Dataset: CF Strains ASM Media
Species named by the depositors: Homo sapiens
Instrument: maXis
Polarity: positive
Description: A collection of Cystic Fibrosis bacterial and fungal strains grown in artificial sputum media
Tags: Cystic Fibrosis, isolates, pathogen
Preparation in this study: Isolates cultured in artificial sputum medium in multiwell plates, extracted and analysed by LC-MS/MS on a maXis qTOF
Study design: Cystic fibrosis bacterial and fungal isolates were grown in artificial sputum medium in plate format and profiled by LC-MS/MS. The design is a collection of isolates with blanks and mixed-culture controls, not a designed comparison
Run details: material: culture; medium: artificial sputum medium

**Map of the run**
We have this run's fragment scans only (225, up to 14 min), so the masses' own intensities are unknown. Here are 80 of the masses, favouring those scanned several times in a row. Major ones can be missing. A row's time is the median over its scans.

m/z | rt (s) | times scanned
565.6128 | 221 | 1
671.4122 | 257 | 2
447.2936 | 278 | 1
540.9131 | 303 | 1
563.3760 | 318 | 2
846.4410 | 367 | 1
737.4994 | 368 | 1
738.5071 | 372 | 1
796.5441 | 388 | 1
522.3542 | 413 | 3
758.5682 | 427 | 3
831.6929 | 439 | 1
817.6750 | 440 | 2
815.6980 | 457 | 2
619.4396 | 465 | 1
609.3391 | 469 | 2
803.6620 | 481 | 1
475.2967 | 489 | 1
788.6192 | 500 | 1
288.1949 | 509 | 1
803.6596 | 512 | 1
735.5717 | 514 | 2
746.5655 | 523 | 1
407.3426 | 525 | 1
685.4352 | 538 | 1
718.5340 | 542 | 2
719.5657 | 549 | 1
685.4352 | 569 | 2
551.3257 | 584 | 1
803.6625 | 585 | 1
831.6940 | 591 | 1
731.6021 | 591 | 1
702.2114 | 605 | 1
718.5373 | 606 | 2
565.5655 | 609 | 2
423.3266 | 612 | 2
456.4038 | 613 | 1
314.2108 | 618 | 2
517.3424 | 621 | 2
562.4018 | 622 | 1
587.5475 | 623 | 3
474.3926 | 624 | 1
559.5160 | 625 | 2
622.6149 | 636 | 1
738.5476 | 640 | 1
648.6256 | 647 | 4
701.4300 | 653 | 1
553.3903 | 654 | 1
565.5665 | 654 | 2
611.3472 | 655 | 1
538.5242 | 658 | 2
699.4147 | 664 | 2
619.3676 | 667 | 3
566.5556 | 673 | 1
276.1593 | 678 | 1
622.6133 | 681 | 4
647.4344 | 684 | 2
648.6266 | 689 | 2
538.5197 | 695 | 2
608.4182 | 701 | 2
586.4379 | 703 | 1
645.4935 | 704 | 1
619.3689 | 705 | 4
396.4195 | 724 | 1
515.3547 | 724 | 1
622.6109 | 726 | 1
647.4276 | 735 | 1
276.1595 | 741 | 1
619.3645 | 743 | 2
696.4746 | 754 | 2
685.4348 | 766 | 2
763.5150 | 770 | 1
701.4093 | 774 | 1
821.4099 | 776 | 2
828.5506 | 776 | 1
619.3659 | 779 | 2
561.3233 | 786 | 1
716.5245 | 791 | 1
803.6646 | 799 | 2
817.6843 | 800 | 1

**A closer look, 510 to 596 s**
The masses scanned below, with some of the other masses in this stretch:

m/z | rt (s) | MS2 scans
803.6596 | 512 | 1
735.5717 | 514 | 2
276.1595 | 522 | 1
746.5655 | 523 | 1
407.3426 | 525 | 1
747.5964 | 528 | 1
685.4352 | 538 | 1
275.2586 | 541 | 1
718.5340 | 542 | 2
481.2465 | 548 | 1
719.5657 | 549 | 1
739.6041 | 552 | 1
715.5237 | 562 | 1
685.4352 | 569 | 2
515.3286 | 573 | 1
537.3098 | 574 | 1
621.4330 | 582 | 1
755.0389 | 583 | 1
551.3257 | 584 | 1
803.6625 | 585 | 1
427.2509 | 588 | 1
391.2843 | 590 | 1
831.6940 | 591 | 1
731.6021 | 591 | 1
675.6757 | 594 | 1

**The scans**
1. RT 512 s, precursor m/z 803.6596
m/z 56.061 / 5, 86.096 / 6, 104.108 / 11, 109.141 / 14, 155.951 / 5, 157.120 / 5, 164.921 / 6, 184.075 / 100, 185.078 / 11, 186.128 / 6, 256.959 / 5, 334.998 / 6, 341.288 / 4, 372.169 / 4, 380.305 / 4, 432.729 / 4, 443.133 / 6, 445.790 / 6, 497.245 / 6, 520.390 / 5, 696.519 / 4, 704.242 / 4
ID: Probably SM 40:1;O3, C45H91N2O7P, as [M+H]+. A better scan would help confirm this.
Peaks:
- 186.128 C13H16N+
- 184.075 C12H10NO+
- 104.108 C5H14NO+
- 86.096 C5H12N+

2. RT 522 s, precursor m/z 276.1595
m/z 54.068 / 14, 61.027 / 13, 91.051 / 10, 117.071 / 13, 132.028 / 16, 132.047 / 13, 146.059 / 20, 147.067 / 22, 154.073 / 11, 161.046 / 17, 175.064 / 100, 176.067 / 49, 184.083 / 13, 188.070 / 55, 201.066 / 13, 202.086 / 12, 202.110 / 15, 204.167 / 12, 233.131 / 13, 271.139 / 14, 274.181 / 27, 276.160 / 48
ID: Ion C16H22NO3+, likely [M+H]+ of C16H21NO3; structure open.

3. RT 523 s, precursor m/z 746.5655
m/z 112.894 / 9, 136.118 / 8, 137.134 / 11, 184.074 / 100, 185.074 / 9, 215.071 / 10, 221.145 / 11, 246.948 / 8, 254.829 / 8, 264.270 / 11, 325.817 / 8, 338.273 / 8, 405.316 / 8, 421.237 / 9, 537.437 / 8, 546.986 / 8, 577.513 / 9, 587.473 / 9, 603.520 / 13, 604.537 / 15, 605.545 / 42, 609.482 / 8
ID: Ion formula probably C41H81NO8P+.
Peaks:
- 609.482 C33H70O7P+
- 421.237 C20H38O7P+
- 264.270 C18H34N+
- 215.071 C13H11O3+
- 137.134 C10H17+

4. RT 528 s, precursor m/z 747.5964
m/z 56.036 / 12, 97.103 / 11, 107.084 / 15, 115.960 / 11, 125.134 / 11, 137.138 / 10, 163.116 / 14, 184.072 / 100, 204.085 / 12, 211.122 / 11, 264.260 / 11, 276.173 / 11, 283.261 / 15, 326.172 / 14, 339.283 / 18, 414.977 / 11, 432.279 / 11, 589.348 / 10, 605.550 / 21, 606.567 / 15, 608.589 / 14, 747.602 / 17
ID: Ion formula probably C41H84N2O7P+. A better scan would help confirm this.
Peaks:
- 747.602 precursor
- 326.172 C13H29NO6P+
- 184.072 C5H15NO4P+
- 125.134 C9H17+

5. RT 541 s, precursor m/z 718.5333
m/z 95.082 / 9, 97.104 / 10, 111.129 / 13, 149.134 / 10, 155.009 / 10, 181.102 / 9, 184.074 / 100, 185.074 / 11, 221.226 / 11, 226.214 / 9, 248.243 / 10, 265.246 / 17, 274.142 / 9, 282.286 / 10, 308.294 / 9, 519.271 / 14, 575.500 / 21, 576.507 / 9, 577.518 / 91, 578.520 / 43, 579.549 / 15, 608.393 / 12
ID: Ion formula probably C39H77NO8P+.
Peaks:
- 577.518 C37H69O4+
- 576.507 C33H71NO4P+
- 308.294 C20H38NO+
- 221.226 C16H29+
- 181.102 C14H13+
- 155.009 C3H8O5P+
- 149.134 C11H17+

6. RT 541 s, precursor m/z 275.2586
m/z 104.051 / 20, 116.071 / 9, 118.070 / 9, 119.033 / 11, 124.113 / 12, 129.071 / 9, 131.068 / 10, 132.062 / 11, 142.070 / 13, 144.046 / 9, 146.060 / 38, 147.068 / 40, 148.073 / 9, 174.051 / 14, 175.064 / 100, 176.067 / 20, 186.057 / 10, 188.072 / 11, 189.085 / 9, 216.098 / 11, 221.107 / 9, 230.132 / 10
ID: Unassigned.

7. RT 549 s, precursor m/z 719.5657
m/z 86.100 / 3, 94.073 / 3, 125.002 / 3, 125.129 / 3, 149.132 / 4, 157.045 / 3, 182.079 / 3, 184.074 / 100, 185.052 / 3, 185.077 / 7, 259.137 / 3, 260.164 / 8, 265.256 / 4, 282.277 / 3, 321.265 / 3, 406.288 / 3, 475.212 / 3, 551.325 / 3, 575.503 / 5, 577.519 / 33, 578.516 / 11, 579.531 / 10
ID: Ion C39H80N2O7P+, likely [M+H]+ of C39H79N2O7P; structure open. A better scan would help confirm this.
Peaks:
- 578.516 C36H68NO4+
- 260.164 C16H22NO2+
- 149.132 C11H17+

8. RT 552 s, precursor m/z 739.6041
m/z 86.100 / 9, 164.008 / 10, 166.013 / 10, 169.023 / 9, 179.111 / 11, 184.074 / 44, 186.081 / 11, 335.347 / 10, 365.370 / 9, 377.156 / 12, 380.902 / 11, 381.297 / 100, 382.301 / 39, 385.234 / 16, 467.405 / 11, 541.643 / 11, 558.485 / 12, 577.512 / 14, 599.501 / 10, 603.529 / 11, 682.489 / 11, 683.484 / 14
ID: Low-mass fragments fit 169.023 C6H5N2O4+.

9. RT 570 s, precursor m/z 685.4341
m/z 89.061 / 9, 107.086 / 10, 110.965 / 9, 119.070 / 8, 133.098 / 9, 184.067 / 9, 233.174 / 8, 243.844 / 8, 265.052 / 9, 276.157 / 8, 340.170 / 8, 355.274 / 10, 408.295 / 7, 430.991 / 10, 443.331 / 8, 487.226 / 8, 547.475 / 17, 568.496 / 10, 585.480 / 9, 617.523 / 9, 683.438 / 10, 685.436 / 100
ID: Ion formula probably C42H63NaO4P+. This ion alone may not settle the call.

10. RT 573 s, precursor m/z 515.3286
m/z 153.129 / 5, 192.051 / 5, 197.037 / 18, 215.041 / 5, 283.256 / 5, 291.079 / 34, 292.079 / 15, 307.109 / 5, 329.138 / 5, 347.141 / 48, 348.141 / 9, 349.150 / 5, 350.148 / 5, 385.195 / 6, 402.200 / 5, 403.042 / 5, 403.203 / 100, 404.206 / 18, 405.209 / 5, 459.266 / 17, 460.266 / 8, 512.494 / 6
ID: Ion C31H48O4P+, likely [M+H]+ of C31H47O4P; structure open.
Candidates for C31H47O4P [M+H]+, with the chance of each:
- CC(=O)CP(=O)(Oc1ccc(C(C)(C)C)cc1C(C)(C)C)Oc1ccc(C(C)(C)C)cc1C(C)(C)C (in silico): 0.06
- CC(C)(C)c1cc2c(c(C(C)(C)C)c1)OP(=O)(O)Oc1c(cc(C(C)(C)C)cc1C(C)(C)C)CCC2: 0.06
- not listed: 0.88
Peaks:
- 459.266 C27H40O4P+
- 403.203 C23H32O4P+
- 385.195 C23H30O3P+
- 347.141 C19H24O4P+
- 307.109 C16H20O4P+
- 291.079 C15H16O4P+

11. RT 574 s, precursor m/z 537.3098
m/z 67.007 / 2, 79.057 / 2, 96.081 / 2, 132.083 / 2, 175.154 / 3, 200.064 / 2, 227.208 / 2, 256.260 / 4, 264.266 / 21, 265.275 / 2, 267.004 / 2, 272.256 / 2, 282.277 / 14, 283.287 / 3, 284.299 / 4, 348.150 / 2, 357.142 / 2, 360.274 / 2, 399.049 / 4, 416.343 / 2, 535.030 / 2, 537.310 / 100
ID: Appears at about the same time as scan 10, and the two masses fit one molecule, C31H47O4P, as [M+H]+ there and [M+Na]+ here. Without that clue: Ion formula probably C33H42N2NaO3+. This ion alone may not settle the call.

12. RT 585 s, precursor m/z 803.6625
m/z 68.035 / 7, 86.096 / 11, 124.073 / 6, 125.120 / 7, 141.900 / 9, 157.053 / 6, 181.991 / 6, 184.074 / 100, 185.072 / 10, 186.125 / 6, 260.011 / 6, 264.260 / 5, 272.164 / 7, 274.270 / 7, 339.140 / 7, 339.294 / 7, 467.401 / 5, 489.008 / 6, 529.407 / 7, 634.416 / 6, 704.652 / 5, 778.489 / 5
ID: Ion formula probably C45H92N2O7P+.
Peaks:
- 704.652 C45H86NO4+
- 184.074 C5H15NO4P+
- 86.096 C5H12N+

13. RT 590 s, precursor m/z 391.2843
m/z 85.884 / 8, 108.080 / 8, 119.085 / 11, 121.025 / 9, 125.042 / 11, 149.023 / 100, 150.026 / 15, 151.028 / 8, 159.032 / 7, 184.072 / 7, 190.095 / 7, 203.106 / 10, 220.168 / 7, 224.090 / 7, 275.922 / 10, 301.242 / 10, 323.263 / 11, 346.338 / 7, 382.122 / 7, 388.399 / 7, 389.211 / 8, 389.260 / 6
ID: Ion C24H39O4+, likely [M+H]+ of C24H38O4; structure open.
Peaks:
- 203.106 C13H15O2+
- 149.023 C8H5O3+
- 119.085 C9H11+

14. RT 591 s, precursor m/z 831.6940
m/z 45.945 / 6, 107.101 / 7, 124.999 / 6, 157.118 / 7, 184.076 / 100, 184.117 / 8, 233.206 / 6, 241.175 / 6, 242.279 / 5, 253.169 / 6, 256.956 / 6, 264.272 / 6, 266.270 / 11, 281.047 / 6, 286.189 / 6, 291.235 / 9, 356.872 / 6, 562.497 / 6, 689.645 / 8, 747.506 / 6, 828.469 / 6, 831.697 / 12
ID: Ion formula probably C47H96N2O7P+.
Peaks:
- 831.697 precursor
- 562.497 C32H69NO4P+
- 184.076 C12H10NO+

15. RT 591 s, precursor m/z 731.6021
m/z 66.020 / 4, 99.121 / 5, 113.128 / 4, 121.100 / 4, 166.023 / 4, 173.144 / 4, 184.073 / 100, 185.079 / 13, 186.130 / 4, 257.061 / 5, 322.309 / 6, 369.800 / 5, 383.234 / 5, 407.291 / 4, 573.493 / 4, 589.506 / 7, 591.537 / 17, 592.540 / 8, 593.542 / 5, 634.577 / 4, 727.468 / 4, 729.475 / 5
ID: Ion formula probably C41H84N2O6P+.
Peaks:
- 407.291 C21H44O5P+
- 322.309 C21H40NO+
- 184.073 C5H15NO4P+

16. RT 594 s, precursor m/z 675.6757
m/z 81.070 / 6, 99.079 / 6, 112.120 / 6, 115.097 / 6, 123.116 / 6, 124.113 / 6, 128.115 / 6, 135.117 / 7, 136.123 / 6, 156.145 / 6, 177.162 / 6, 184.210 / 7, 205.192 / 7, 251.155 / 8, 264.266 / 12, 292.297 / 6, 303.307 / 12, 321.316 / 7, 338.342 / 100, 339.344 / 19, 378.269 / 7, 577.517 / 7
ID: Ion formula C44H87N2O2+; adduct and structure open. A better scan would help confirm this.
Peaks:
- 338.342 C22H44NO+
- 321.316 C22H41O+
- 303.307 C22H39+
- 264.266 C18H34N+
- 205.192 C10H25N2O2+
- 135.117 C10H15+
- 124.113 C8H14N+
- 123.116 C9H15+
- 99.079 C6H11O+
- 81.070 C6H9+

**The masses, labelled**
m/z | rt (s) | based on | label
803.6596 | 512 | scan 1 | likely SM 40:1;O3, C45H91N2O7P [M+H]+
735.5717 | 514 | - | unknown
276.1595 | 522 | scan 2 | probably C16H21NO3 [M+H]+
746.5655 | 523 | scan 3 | tentatively C41H81NO8P+
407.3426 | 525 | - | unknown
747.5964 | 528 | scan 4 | tentatively C41H84N2O7P+
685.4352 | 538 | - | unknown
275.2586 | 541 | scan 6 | unknown
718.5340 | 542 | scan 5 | tentatively C39H77NO8P+
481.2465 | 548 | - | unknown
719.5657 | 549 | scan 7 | probably C39H79N2O7P [M+H]+
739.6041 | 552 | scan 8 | unknown
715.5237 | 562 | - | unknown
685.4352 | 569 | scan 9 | tentatively C42H63NaO4P+
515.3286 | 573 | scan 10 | probably C31H47O4P [M+H]+
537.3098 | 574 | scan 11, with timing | tentatively C33H42N2NaO3+, though it may just be [M+Na]+ of the molecule that gives 515.3286 (C31H47O4P)
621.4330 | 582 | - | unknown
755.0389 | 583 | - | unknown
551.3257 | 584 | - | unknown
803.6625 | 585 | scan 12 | tentatively C45H92N2O7P+
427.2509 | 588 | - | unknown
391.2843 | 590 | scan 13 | probably C24H38O4 [M+H]+
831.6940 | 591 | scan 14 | tentatively C47H96N2O7P+
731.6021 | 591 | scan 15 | tentatively C41H84N2O6P+
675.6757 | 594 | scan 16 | probably C44H87N2O2+